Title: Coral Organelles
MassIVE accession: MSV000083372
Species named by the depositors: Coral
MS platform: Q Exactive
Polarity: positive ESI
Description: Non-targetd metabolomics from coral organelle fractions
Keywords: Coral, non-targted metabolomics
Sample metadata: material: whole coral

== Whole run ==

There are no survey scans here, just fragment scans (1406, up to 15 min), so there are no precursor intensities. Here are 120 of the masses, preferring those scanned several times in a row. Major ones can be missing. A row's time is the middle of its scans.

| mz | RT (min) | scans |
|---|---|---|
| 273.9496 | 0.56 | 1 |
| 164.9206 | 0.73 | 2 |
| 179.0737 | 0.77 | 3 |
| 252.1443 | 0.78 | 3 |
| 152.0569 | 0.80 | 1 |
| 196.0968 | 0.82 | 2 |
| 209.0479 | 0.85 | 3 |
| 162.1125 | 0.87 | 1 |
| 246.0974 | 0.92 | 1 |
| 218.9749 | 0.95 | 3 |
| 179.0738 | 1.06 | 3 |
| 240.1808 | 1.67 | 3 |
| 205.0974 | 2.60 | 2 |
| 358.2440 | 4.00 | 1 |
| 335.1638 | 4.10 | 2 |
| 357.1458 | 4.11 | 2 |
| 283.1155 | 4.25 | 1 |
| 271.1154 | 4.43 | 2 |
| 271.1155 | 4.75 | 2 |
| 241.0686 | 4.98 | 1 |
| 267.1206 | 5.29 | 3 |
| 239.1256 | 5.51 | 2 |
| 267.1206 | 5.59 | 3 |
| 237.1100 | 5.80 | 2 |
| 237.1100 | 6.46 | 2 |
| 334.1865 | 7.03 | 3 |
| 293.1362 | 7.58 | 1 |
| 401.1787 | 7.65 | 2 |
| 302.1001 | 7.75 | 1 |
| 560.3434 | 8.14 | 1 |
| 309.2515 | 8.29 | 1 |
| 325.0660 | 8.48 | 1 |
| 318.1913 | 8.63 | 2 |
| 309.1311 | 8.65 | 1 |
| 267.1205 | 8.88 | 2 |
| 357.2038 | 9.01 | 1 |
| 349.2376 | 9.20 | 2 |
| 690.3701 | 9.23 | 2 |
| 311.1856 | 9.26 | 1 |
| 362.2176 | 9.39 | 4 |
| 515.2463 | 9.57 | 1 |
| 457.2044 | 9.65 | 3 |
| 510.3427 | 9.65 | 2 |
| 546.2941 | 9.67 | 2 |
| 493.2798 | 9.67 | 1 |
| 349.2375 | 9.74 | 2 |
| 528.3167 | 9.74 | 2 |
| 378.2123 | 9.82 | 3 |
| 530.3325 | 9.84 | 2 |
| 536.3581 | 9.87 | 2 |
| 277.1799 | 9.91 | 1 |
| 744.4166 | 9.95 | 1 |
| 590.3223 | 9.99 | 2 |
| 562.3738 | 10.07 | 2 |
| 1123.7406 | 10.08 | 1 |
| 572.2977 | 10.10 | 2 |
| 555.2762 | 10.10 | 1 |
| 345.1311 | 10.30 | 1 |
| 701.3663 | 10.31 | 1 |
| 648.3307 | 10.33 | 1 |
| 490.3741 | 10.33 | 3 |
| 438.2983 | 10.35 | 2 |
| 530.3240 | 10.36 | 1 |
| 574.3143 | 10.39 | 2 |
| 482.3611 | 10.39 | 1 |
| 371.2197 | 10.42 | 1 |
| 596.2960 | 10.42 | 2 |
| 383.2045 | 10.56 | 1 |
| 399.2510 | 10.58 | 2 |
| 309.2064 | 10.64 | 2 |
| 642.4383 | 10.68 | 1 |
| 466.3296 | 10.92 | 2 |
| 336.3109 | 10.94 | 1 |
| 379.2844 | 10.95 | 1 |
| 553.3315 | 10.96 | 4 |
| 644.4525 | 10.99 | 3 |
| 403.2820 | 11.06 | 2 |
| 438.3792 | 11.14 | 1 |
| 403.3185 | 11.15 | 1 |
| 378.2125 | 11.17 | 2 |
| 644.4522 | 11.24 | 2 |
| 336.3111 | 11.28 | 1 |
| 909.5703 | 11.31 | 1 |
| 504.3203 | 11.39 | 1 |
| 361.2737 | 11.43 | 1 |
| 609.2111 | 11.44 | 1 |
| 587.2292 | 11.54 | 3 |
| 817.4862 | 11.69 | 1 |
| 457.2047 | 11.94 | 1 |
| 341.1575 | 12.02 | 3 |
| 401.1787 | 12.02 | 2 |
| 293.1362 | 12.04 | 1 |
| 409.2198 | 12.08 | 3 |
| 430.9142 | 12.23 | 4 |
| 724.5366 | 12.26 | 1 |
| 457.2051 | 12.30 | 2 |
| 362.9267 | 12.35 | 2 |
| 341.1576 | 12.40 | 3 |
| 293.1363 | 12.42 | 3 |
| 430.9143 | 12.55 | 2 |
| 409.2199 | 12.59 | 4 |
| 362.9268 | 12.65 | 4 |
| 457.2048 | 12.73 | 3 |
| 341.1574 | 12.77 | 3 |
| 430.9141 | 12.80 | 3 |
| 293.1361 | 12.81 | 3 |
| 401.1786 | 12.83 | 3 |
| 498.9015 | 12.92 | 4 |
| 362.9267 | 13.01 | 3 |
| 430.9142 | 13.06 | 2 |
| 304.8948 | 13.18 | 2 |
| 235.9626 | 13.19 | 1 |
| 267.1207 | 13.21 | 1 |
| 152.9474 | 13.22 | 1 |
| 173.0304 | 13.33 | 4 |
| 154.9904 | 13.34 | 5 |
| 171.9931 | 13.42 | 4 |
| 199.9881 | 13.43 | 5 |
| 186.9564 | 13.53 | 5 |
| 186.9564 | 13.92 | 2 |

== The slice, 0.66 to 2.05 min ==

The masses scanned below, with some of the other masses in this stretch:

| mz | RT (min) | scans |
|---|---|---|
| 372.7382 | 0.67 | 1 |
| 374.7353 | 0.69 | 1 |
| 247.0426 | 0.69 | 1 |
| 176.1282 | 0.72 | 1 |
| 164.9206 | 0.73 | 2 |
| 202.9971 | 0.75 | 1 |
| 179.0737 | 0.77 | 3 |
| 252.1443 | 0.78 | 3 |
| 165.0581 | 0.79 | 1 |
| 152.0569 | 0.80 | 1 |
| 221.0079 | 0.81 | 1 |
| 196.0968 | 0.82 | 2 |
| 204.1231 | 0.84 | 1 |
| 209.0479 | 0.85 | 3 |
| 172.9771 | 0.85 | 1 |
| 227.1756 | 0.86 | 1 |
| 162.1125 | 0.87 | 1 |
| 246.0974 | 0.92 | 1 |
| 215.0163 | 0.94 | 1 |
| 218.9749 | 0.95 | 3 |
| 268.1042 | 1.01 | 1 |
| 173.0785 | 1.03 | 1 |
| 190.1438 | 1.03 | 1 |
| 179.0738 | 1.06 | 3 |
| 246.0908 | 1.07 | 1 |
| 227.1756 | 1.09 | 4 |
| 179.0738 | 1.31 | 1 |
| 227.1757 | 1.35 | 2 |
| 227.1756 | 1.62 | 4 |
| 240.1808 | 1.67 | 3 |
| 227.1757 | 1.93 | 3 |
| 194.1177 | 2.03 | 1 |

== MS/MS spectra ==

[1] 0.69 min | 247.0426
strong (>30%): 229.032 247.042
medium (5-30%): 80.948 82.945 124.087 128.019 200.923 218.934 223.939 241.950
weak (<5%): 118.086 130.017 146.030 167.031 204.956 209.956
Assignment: Mass differences fit H2O to 229.032.

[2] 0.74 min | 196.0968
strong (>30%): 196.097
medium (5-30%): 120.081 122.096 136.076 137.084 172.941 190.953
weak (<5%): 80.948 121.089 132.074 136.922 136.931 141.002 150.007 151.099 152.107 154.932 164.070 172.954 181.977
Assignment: Composition C10H14NO3+; not identified further. Confidence 0.97.
Annotated peaks: 196.097 precursor | 164.070 C9H10NO2+ loss of CH4O | 152.107 C9H14NO+ loss of CO2 | 151.099 C9H13NO+• | 137.084 C8H11NO+• | 136.076 C8H10NO+ loss of C2H4O2 | 122.096 C8H12N+ loss of C2H2O3 | 120.081 C8H10N+ loss of C2H4O3

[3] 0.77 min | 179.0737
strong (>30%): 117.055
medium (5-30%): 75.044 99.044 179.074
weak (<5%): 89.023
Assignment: [M+H]+ of C7H14O3S; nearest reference C[S+](C)CCC(O)CC(=O)[O-], or a close isomer.
Annotated peaks: 179.074 precursor | 117.055 C5H9O3+ loss of C2H6S | 99.044 C5H7O2+ | 89.023 C3H5O3+ loss of C4H10S | 75.044 C3H7O2+ loss of C4H8OS

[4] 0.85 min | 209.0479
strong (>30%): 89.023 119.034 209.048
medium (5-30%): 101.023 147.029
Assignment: Best ion formula, uncertain: C7H13O5S+. Confidence 0.69.
Annotated peaks: 209.048 precursor | 147.029 C5H7O5+ loss of C2H6S | 119.034 C4H7O4+ loss of C3H6OS | 101.023 C4H5O3+ loss of C3H8O2S | 89.023 C3H5O3+ loss of C4H8O2S

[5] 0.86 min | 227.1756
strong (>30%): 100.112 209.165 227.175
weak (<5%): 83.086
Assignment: Composition C12H23N2O2+; not identified further. Confidence 1.00.
Annotated peaks: 227.175 precursor | 209.165 C12H21N2O+ loss of H2O | 100.112 C6H14N+ loss of C6H9NO2 | 83.086 C6H11+ loss of C6H12N2O2

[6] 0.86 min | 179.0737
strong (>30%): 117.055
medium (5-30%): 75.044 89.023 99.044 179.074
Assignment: [M+H]+ of C7H14O3S; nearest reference C[S+](C)CCC(O)CC(=O)[O-], or a close isomer.
Annotated peaks: 179.074 precursor | 117.055 C5H9O3+ loss of C2H6S | 99.044 C5H7O2+ | 89.023 C3H5O3+ loss of C4H10S | 75.044 C3H7O2+ loss of C4H8OS

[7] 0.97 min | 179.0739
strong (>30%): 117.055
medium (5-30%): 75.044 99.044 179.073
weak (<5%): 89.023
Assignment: [M+H]+ of C7H14O3S; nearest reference C[S+](C)CCC(O)CC(=O)[O-], or a close isomer.
Annotated peaks: 179.073 precursor | 117.055 C5H9O3+ loss of C2H6S | 99.044 C5H7O2+ | 89.023 C3H5O3+ loss of C4H10S | 75.044 C3H7O2+ loss of C4H8OS

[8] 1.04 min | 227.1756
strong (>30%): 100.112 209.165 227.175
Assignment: Composition C12H23N2O2+; not identified further. Confidence 1.00.
Annotated peaks: 227.175 precursor | 209.165 C12H21N2O+ loss of H2O | 100.112 C6H14N+ loss of C6H9NO2

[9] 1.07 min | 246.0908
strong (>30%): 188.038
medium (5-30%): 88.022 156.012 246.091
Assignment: Ion C9H16N3O3S+; neutral C9H15N3O3S, RDBE 4; structure open.
Annotated peaks: 246.091 precursor | 188.038 C7H10NO3S+ loss of C2H6N2 | 156.012 C6H6NO2S+ loss of C3H10N2O | 88.022 C3H6NS+ loss of C6H10N2O3

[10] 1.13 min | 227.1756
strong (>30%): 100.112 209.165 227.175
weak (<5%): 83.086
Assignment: Composition C12H23N2O2+; not identified further. Confidence 1.00.
Annotated peaks: 227.175 precursor | 209.165 C12H21N2O+ loss of H2O | 100.112 C6H14N+ loss of C6H9NO2 | 83.086 C6H11+ loss of C6H12N2O2

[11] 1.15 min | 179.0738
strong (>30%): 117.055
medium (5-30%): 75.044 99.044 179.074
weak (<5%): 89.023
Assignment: [M]+ of C7H15O3S: (4-carboxy-3-hydroxybutyl)-dimethylsulfanium, C[S+](C)CCC(O)CC(=O)O, or an isomer much like it. Confidence 0.96.
Annotated peaks: 179.074 precursor | 117.055 C5H9O3+ loss of C2H6S | 99.044 C5H7O2+ | 89.023 C3H5O3+ loss of C4H10S | 75.044 C3H7O2+ loss of C4H8OS

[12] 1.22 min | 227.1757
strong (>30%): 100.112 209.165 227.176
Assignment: Composition C12H23N2O2+; not identified further. Confidence 1.00.
Annotated peaks: 227.176 precursor | 209.165 C12H21N2O+ loss of H2O | 100.112 C6H14N+ loss of C6H9NO2

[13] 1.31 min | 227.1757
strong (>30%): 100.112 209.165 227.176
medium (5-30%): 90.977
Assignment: Composition C12H23N2O2+; not identified further. Confidence 1.00.
Annotated peaks: 227.176 precursor | 209.165 C12H21N2O+ loss of H2O | 100.112 C6H14N+ loss of C6H9NO2

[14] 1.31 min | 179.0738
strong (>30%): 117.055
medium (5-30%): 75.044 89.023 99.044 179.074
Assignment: C7H14O3S, [M+H]+: C[S+](C)CCC(O)CC(=O)[O-] or an isomer (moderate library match).
Annotated peaks: 179.074 precursor | 117.055 C5H9O3+ loss of C2H6S | 99.044 C5H7O2+ | 89.023 C3H5O3+ loss of C4H10S | 75.044 C3H7O2+ loss of C4H8OS

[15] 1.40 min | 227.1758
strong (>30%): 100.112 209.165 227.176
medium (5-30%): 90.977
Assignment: Composition C12H23N2O2+; not identified further. Confidence 1.00.
Annotated peaks: 227.176 precursor | 209.165 C12H21N2O+ loss of H2O | 100.112 C6H14N+ loss of C6H9NO2

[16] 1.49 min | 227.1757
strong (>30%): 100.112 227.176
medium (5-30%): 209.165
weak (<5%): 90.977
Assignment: Composition C12H23N2O2+; not identified further. Confidence 1.00.
Annotated peaks: 227.176 precursor | 209.165 C12H21N2O+ loss of H2O | 100.112 C6H14N+ loss of C6H9NO2

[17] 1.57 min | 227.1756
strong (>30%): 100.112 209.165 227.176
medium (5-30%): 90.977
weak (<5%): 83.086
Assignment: Composition C12H23N2O2+; not identified further. Confidence 1.00.
Annotated peaks: 227.176 precursor | 209.165 C12H21N2O+ loss of H2O | 100.112 C6H14N+ loss of C6H9NO2 | 83.086 C6H11+ loss of C6H12N2O2

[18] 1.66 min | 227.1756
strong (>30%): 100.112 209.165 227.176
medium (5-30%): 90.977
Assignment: Composition C12H23N2O2+; not identified further. Confidence 1.00.
Annotated peaks: 227.176 precursor | 209.165 C12H21N2O+ loss of H2O | 100.112 C6H14N+ loss of C6H9NO2

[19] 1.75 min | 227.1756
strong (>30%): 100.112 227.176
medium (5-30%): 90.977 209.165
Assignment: Composition C12H23N2O2+; not identified further. Confidence 1.00.
Annotated peaks: 227.176 precursor | 209.165 C12H21N2O+ loss of H2O | 100.112 C6H14N+ loss of C6H9NO2

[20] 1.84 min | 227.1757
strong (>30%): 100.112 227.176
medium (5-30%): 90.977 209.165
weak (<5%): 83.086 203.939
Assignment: Composition C12H23N2O2+; not identified further. Confidence 1.00.
Annotated peaks: 227.176 precursor | 209.165 C12H21N2O+ loss of H2O | 100.112 C6H14N+ loss of C6H9NO2 | 83.086 C6H11+ loss of C6H12N2O2

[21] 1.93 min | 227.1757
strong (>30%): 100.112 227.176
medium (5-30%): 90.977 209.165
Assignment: Composition C12H23N2O2+; not identified further. Confidence 1.00.
Annotated peaks: 227.176 precursor | 209.165 C12H21N2O+ loss of H2O | 100.112 C6H14N+ loss of C6H9NO2

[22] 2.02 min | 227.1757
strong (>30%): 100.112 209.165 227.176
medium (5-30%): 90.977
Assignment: Composition C12H23N2O2+; not identified further. Confidence 1.00.
Annotated peaks: 227.176 precursor | 209.165 C12H21N2O+ loss of H2O | 100.112 C6H14N+ loss of C6H9NO2

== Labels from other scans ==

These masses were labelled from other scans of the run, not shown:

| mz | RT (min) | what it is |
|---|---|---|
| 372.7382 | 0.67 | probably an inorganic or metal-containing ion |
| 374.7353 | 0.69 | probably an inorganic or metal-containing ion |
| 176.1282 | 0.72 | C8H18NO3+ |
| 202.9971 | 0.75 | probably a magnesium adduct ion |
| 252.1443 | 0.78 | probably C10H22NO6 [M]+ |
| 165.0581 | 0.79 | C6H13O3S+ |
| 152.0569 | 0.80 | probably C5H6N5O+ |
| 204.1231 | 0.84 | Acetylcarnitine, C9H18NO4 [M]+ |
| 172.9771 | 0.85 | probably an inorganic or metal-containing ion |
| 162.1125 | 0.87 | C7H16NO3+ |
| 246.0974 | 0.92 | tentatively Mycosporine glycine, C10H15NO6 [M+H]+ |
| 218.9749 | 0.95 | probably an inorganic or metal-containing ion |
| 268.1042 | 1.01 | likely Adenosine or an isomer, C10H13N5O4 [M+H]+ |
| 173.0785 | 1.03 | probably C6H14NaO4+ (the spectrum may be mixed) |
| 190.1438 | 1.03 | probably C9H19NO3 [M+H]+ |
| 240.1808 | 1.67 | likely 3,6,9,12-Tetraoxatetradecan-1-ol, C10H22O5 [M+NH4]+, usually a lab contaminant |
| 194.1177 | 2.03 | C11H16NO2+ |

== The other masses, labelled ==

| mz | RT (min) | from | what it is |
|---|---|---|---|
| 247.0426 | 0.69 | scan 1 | unknown |
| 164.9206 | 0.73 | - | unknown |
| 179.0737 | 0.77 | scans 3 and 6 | tentatively C[S+](C)CCC(O)CC(=O)[O-] or an isomer, C7H14O3S [M+H]+ |
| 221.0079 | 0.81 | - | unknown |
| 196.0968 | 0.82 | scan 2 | C10H14NO3+ |
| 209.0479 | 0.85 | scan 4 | tentatively C7H13O5S+ |
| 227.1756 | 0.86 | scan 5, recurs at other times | C12H23N2O2+ (perhaps background, or a peak's tail) |
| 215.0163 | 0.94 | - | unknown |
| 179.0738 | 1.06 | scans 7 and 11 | (4-carboxy-3-hydroxybutyl)-dimethylsulfanium or an isomer, C7H15O3S [M]+ |
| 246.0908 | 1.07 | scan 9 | C9H16N3O3S+ |
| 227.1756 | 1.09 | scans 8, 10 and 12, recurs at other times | C12H23N2O2+ (perhaps background, or a peak's tail) |
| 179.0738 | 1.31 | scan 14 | tentatively C[S+](C)CCC(O)CC(=O)[O-] or an isomer, C7H14O3S [M+H]+ |
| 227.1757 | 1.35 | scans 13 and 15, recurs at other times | C12H23N2O2+ (perhaps background, or a peak's tail) |
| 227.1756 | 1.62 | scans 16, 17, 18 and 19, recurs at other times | C12H23N2O2+ (perhaps background, or a peak's tail) |
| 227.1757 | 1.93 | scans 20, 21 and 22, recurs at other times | C12H23N2O2+ (perhaps background, or a peak's tail) |